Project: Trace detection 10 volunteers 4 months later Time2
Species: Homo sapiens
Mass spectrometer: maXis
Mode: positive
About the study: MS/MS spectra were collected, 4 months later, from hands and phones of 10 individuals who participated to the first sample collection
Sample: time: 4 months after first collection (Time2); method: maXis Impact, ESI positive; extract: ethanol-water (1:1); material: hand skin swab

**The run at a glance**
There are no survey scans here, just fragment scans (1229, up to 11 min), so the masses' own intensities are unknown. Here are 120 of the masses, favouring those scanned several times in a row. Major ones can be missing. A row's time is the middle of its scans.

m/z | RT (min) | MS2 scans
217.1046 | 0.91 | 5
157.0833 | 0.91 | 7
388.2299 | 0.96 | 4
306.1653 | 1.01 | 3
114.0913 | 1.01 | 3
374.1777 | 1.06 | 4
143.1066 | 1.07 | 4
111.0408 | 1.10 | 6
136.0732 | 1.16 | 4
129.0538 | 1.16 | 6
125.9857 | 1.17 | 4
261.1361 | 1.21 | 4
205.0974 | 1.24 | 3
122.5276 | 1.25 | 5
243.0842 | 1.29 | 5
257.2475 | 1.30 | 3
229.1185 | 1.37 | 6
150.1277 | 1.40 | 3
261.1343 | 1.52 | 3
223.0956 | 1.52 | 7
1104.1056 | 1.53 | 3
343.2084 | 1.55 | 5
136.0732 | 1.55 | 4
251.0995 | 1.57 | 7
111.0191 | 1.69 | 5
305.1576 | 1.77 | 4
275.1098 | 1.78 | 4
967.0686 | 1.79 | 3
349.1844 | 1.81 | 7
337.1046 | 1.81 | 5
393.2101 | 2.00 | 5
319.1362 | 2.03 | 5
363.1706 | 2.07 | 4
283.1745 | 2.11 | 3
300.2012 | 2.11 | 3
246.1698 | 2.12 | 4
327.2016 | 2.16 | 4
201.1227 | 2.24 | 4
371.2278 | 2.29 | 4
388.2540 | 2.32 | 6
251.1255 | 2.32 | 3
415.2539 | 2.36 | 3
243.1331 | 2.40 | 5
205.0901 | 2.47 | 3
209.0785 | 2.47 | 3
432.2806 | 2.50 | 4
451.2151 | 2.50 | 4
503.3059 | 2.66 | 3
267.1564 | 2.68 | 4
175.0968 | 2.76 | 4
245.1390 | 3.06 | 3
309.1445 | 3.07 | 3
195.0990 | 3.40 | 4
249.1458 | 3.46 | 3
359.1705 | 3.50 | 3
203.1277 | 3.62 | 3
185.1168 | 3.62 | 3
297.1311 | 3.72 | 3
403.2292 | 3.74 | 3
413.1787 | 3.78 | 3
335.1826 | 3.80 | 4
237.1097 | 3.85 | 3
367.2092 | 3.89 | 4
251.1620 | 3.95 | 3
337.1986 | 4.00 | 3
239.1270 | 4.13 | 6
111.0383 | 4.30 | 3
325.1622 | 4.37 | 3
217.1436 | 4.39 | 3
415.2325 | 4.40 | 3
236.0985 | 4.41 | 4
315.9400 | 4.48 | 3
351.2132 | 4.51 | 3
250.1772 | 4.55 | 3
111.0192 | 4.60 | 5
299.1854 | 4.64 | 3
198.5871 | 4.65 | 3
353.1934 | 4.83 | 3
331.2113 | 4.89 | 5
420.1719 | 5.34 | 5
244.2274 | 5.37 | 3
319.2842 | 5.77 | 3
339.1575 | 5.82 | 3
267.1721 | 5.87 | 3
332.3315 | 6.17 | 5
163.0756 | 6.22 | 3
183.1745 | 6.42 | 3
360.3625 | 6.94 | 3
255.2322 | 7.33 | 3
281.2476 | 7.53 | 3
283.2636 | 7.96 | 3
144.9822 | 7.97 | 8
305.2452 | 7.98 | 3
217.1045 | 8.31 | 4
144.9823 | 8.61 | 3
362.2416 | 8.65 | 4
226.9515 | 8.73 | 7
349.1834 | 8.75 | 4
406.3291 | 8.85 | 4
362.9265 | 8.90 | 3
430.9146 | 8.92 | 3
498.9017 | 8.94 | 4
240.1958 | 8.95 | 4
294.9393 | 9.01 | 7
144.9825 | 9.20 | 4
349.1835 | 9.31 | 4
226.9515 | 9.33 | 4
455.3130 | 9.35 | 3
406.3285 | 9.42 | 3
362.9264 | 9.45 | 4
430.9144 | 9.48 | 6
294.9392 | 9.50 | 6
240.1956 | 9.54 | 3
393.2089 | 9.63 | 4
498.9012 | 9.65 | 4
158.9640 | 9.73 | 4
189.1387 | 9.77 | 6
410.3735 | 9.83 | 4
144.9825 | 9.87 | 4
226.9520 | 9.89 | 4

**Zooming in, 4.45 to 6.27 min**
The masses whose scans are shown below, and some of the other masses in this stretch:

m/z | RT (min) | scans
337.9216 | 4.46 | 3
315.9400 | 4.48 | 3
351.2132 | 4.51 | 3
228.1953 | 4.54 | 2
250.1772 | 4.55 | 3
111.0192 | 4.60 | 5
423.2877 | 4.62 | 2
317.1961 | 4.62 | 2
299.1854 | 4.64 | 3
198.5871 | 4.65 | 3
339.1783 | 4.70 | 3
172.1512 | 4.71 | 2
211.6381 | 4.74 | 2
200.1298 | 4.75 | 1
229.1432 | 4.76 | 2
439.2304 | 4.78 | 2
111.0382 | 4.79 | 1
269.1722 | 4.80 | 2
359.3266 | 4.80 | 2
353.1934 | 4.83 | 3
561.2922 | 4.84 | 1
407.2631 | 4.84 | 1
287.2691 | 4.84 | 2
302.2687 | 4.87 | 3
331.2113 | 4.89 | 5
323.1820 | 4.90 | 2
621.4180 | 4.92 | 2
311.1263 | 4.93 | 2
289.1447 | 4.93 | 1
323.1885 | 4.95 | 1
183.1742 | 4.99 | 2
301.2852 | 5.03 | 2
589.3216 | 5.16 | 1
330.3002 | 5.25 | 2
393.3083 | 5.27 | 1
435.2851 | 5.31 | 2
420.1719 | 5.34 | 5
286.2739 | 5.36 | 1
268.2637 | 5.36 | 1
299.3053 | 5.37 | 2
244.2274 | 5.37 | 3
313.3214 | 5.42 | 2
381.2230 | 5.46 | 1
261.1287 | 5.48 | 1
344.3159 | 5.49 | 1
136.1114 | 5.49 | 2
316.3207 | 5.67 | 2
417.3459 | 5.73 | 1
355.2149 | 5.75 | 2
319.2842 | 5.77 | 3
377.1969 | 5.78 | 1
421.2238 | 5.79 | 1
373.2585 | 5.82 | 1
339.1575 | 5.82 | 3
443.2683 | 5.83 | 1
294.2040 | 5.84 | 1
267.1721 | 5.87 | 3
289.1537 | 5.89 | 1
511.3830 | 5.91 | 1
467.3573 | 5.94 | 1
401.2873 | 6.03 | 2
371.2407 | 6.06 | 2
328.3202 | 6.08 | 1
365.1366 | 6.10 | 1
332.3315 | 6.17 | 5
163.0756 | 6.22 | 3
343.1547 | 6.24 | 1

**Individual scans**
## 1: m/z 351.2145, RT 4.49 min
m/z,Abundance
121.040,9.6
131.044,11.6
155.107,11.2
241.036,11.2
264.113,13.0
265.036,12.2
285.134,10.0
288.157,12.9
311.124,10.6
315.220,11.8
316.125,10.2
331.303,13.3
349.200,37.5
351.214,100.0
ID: Best ion formula, uncertain: C18H32NaO5+. Another ion of the same compound would help confirm this.

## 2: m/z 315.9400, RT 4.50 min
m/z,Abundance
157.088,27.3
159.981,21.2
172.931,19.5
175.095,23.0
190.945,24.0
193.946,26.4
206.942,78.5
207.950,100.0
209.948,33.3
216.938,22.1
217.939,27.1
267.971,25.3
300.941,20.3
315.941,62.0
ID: Reads as inorganic or metal-containing ion. This scan alone may not settle the call.

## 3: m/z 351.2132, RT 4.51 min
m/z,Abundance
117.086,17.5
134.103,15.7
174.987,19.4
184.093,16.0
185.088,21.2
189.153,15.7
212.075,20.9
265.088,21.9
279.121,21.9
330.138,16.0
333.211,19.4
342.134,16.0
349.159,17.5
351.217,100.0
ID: Best ion formula, uncertain: C18H32NaO5+. Another ion of the same compound would help confirm this. Some main peaks are unassigned, so the spectrum may be mixed.

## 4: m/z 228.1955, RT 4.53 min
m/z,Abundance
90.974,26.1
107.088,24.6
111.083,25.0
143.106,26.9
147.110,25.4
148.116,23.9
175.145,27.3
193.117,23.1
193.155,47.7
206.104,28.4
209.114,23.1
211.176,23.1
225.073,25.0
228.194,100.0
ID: Best ion formula, uncertain: C13H26NO2+. Some main peaks are unassigned, so the spectrum may be mixed.

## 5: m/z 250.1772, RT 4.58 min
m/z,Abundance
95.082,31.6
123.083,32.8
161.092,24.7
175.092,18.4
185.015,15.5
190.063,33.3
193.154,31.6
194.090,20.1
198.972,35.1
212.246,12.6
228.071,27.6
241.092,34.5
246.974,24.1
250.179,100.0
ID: Best ion formula, uncertain: C15H24NO2+. This scan alone may not settle the call. Some main peaks are unassigned, so the spectrum may be mixed.

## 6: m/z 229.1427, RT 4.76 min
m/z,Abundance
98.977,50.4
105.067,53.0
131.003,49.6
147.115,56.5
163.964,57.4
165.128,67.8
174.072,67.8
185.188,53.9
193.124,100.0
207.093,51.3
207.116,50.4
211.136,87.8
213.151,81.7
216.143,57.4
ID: Assigned product ions: 193.124 C12H17O2+, 165.128 C11H17O+, 147.115 C11H15+. Best ion formula, uncertain: C12H21O4+. Some main peaks are unassigned, so the spectrum may be mixed.

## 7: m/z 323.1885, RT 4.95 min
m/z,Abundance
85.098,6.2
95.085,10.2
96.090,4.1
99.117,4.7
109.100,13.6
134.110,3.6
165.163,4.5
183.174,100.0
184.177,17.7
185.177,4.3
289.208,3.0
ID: Assigned product ions: 183.174 C12H23O+, 109.100 C8H13+. Likely formula C15H30O5S ([M+H]+, ion C15H31O5S+).
Ranked candidates for C15H30O5S [M+H]+:
  0.23 3-dodecanoyloxypropane-1-sulfonic acid, CCCCCCCCCCCC(=O)OCCCS(=O)(=O)O
  0.77 something else

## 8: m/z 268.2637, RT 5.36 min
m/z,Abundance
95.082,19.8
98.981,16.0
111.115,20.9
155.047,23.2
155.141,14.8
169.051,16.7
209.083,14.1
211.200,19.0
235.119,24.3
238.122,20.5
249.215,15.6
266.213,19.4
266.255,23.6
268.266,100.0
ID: Best ion formula, uncertain: C17H34NO+. Another ion of the same compound would help confirm this. Some main peaks are unassigned, so the spectrum may be mixed.

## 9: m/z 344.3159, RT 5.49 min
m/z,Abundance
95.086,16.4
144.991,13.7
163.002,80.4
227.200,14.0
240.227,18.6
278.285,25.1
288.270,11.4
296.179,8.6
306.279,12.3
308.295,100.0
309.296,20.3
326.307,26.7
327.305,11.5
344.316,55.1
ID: The ion is C20H42NO3+.

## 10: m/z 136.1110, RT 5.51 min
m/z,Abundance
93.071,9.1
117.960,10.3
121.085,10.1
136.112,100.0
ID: Best ion formula, uncertain: C9H14N+.

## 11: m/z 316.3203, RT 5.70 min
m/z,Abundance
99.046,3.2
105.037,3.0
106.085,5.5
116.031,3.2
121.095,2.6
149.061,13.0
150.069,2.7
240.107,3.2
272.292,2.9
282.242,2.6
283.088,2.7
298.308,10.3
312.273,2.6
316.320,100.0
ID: Assigned ions: 298.308 C19H40NO+, 272.292 C17H38NO+, 106.085 C4H12NO2+. Best ion formula, uncertain: C19H42NO2+.

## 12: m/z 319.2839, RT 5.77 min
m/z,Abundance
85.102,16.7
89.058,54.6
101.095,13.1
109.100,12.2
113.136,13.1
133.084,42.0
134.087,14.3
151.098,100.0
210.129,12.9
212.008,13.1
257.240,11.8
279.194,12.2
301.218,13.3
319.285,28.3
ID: Tentatively Triethylene Glycol Monododecyl Ether, CCCCCCCCCCCCOCCOCCOCCO or a related isomer (C18H38O4, [M+H]+). This scan alone may not settle the call.
Ranked candidates for C18H38O4 [M+H]+:
  0.18 Triethylene Glycol Monododecyl Ether, CCCCCCCCCCCCOCCOCCOCCO
  0.03 2-[2-[2-(4-methylundecoxy)ethoxy]ethoxy]ethanol, CCCCCCCC(C)CCCOCCOCCOCCO
  0.79 something else

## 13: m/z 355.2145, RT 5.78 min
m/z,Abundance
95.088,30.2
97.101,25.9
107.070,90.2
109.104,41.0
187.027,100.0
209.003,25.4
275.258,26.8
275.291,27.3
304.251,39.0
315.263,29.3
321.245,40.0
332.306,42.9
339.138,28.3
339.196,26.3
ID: Assigned ions: 275.258 C16H35O3+, 187.027 C4H11O6S+, 107.070 C4H11O3+. Tentatively 2-(2-dodecoxyethoxy)ethyl hydrogen sulfate, CCCCCCCCCCCCOCCOCCOS(=O)(=O)O or a related isomer (C16H34O6S, [M+H]+). Some main peaks are unassigned, so the spectrum may be mixed.

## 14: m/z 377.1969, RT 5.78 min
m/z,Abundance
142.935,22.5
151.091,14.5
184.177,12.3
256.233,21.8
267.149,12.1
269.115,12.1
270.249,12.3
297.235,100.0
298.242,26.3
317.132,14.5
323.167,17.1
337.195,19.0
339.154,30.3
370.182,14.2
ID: Appears at about the same time as scan 13, and the two masses fit one molecule, C16H34O6S, as [M+H]+ there and [M+Na]+ here. The ion is then C16H34NaO6S+.

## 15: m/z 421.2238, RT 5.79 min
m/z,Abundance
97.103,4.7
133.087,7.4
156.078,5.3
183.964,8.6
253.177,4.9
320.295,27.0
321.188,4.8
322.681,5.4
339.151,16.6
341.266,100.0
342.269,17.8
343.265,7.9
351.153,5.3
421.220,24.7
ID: Likely formula C18H38O7S ([M+Na]+, ion C18H38NaO7S+). Likely class: Organic sulfuric acids and derivatives. This scan alone may not settle the call.
Ranked candidates for C18H38O7S [M+Na]+:
  0.37 2-[2-(2-dodecoxyethoxy)ethoxy]ethyl hydrogen sulfate, CCCCCCCCCCCCOCCOCCOCCOS(=O)(=O)O
  0.63 something else

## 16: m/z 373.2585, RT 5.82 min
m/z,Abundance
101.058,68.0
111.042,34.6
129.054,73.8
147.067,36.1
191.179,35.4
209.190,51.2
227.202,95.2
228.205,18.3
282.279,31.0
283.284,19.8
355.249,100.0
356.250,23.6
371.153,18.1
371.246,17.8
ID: Assigned product ions: 355.249 C20H35O5+, 227.202 C14H27O2+. Best ion formula, uncertain: C20H37O6+.

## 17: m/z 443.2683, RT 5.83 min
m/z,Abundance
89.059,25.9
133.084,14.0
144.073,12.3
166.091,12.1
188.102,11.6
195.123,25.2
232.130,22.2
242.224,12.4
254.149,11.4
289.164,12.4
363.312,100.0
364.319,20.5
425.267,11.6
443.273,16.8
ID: Tentatively CCCCCCCCCCCCOCCOCCOCCOCCOS(=O)(=O)O or a related isomer (C20H42O8S, [M+H]+). This scan alone may not settle the call.

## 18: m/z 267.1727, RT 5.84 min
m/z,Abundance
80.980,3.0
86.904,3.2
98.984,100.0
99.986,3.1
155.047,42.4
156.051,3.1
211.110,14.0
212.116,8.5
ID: Best ion formula, uncertain: C12H28O4P+. This scan alone may not settle the call.
Ranked candidates for C12H27O4P [M+H]+:
  0.35 Tributyl phosphate, CCCCOP(=O)(OCCCC)OCCCC
  0.04 Triisobutyl phosphate, CC(C)COP(=O)(OCC(C)C)OCC(C)C
  0.61 something else

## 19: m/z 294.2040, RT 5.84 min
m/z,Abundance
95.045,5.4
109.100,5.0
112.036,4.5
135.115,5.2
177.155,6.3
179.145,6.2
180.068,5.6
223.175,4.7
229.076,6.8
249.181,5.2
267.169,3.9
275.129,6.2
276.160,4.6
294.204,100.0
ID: The ion is C15H29NNaO3+. Another ion of the same compound would help confirm this.

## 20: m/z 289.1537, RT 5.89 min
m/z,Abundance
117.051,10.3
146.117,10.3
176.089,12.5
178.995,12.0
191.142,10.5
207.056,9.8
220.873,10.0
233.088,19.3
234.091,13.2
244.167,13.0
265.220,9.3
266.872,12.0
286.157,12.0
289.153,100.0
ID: Best ion formula, uncertain: C12H27NaO4P+. This scan alone may not settle the call.

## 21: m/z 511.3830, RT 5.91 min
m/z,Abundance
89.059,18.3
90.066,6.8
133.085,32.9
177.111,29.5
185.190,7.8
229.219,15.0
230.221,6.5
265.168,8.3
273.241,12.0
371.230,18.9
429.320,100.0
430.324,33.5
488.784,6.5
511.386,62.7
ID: Assigned ions: 429.320 C24H45O6+, 133.085 C6H13O3+. Likely formula C26H54O9 ([M+H]+, ion C26H55O9+). Likely class: Organooxygen compounds.
Ranked candidates for C26H54O9 [M+H]+:
  0.48 CCCCCCCCCCOCCOCCOCCOCCOCCOCCOCCOCCO
  0.05 CC(C)CCCCCCCOCCOCCOCCOCCOCCOCCOCCOCCO
  0.03 CCCCCCC(CCC)OCCOCCOCCOCCOCCOCCOCCOCCO
  0.44 something else

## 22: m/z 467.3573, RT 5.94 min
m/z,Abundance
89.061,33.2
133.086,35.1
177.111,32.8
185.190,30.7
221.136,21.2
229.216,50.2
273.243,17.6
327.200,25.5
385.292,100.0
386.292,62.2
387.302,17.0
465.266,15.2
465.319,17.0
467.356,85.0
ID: Peaks explained: 385.292 C22H41O5+, 229.216 C14H29O2+, 133.086 C6H13O3+. Best ion formula, uncertain: C24H51O8+.
Ranked candidates for C24H50O8 [M+H]+:
  0.20 CCCCCCCCCCOCCOCCOCCOCCOCCOCCOCCO
  0.06 CCCCCC(CCCC)OCCOCCOCCOCCOCCOCCOCCO
  0.05 CCCCCCCCCCC(O)COCCOCCOCCOCCOCCOCCO
  0.05 CCCCCCCCCCCOCC(O)COCCOCCOCCOCCOCCO
  0.04 CC(C)CCCCCCCOCCOCCOCCOCCOCCOCCOCCO
  0.60 something else

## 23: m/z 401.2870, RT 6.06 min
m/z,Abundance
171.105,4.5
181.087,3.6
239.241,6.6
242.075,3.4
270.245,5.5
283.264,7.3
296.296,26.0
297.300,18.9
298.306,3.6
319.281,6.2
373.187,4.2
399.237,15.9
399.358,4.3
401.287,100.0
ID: Best ion formula, uncertain: C22H41O6+. This scan alone may not settle the call.

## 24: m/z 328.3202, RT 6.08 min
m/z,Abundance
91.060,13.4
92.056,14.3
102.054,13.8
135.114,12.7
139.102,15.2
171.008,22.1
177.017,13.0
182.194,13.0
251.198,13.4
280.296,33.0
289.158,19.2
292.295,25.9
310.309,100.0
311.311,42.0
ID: Best ion formula, uncertain: C20H42NO2+. Some main peaks are unassigned, so the spectrum may be mixed.

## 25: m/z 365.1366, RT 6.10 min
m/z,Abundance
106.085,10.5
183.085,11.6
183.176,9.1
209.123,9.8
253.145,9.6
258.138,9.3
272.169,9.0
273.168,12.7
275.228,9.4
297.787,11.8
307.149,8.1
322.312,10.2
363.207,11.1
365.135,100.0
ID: Best ion formula, uncertain: C20H22NaO5+. Another ion of the same compound would help confirm this.

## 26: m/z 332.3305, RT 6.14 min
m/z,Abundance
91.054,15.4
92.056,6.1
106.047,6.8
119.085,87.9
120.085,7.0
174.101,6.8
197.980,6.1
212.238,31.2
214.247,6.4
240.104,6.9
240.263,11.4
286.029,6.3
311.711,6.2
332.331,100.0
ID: Assigned product ions: 212.238 C14H30N+, 119.085 C9H11+. Best ion formula, uncertain: C23H42N+.

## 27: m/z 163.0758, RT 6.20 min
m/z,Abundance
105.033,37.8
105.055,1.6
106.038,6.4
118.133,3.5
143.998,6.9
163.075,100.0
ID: The ion is C10H11O2+. Possibly formed in the source.

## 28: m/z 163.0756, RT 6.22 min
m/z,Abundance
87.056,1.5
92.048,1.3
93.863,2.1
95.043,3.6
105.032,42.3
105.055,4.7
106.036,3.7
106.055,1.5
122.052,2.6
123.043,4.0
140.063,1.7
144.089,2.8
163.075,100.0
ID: Peaks explained: 123.043 C7H7O2+, 105.032 C7H5O+. The ion is C10H11O2+. Possibly formed in the source.

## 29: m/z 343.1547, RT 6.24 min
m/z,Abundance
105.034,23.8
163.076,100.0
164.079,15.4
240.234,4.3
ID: Peaks explained: 163.076 C10H11O2+, 105.034 C7H5O+. [M+H]+ of C20H22O5; best candidate, uncertain: Di(propylene glycol) dibenzoate, CC(COCC(C)OC(=O)c1ccccc1)OC(=O)c1ccccc1. Likely class: Benzene and substituted derivatives.
Ranked candidates for C20H22O5 [M+H]+:
  0.61 Di(propylene glycol) dibenzoate, CC(COCC(C)OC(=O)c1ccccc1)OC(=O)c1ccccc1
  0.11 2-(2-benzoyloxypropoxy)propyl benzoate, CC(COC(=O)c1ccccc1)OCC(C)OC(=O)c1ccccc1
  0.10 3-(3-benzoyloxypropoxy)propyl benzoate, O=C(OCCCOCCCOC(=O)c1ccccc1)c1ccccc1
  0.09 2-(1-benzoyloxypropan-2-yloxy)propyl benzoate, CC(COC(=O)c1ccccc1)OC(C)COC(=O)c1ccccc1
  0.09 something else

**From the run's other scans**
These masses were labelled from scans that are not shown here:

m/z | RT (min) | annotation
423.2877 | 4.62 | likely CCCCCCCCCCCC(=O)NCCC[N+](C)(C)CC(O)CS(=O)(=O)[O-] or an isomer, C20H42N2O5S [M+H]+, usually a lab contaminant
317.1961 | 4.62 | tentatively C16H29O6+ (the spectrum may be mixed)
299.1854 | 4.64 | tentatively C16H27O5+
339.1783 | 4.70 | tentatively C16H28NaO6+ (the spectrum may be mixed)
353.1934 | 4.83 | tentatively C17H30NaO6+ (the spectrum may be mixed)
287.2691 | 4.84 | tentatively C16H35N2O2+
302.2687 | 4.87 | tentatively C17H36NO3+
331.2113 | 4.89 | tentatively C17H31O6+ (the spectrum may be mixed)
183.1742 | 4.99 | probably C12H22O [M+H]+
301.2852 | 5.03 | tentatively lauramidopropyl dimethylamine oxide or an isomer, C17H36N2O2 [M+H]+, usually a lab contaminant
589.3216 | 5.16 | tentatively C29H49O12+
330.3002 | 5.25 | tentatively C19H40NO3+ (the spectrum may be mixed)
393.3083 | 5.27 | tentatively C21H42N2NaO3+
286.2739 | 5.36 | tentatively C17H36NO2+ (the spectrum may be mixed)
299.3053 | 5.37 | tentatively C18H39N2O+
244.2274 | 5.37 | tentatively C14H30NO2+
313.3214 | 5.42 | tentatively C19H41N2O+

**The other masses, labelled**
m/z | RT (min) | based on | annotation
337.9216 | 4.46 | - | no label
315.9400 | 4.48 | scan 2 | probably an inorganic or metal-containing ion
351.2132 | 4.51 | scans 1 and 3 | tentatively C18H32NaO5+
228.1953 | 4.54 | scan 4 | tentatively C13H26NO2+ (the spectrum may be mixed)
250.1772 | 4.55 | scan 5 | tentatively C15H24NO2+ (the spectrum may be mixed)
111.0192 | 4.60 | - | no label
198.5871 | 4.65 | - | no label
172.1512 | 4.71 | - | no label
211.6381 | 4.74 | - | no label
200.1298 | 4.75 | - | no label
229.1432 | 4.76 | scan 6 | tentatively C12H21O4+ (the spectrum may be mixed)
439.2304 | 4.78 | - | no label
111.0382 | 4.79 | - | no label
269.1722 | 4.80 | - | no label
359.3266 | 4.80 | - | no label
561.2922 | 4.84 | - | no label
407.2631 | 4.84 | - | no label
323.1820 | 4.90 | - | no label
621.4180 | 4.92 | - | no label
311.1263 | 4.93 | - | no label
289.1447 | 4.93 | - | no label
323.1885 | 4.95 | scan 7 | probably C15H30O5S [M+H]+
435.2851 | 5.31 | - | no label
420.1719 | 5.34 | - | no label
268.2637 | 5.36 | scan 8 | tentatively C17H34NO+ (the spectrum may be mixed)
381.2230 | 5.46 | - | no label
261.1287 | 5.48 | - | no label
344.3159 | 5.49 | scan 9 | C20H42NO3+
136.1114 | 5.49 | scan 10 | tentatively C9H14N+
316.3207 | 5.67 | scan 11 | tentatively C19H42NO2+
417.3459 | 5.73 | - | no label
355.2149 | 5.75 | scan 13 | tentatively 2-(2-dodecoxyethoxy)ethyl hydrogen sulfate or an isomer, C16H34O6S [M+H]+ (the spectrum may be mixed), usually a lab contaminant
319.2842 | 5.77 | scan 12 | tentatively Triethylene Glycol Monododecyl Ether or an isomer, C18H38O4 [M+H]+, usually a lab contaminant
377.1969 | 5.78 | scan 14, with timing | probably [M+Na]+ of the molecule that gives 355.2149 (tentatively 2-(2-dodecoxyethoxy)ethyl hydrogen sulfate or an isomer), usually a lab contaminant
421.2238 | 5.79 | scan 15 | probably C18H38O7S [M+Na]+
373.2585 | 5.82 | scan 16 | tentatively C20H37O6+
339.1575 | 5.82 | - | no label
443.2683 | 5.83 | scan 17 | tentatively CCCCCCCCCCCCOCCOCCOCCOCCOS(=O)(=O)O or an isomer, C20H42O8S [M+H]+, usually a lab contaminant
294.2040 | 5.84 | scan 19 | probably C15H29NNaO3+
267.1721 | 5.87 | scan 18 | tentatively C12H28O4P+
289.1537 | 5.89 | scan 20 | tentatively C12H27NaO4P+
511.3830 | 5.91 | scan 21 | probably C26H54O9 [M+H]+
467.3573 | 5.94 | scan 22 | tentatively C24H51O8+
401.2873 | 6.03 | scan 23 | tentatively C22H41O6+
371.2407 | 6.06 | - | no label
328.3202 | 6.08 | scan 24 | tentatively C20H42NO2+ (the spectrum may be mixed)
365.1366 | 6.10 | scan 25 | tentatively C20H22NaO5+
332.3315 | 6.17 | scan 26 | tentatively C23H42N+
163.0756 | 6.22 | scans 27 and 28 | C10H11O2+
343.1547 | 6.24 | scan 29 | tentatively Di(propylene glycol) dibenzoate, C20H22O5 [M+H]+, usually a lab contaminant

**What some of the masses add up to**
- At 5.75 min, 2 masses probably come from one molecule, tentatively 2-(2-dodecoxyethoxy)ethyl hydrogen sulfate or an isomer (C16H34O6S), usually a lab contaminant: 355.2149 [M+H]+ and 377.1969 [M+Na]+.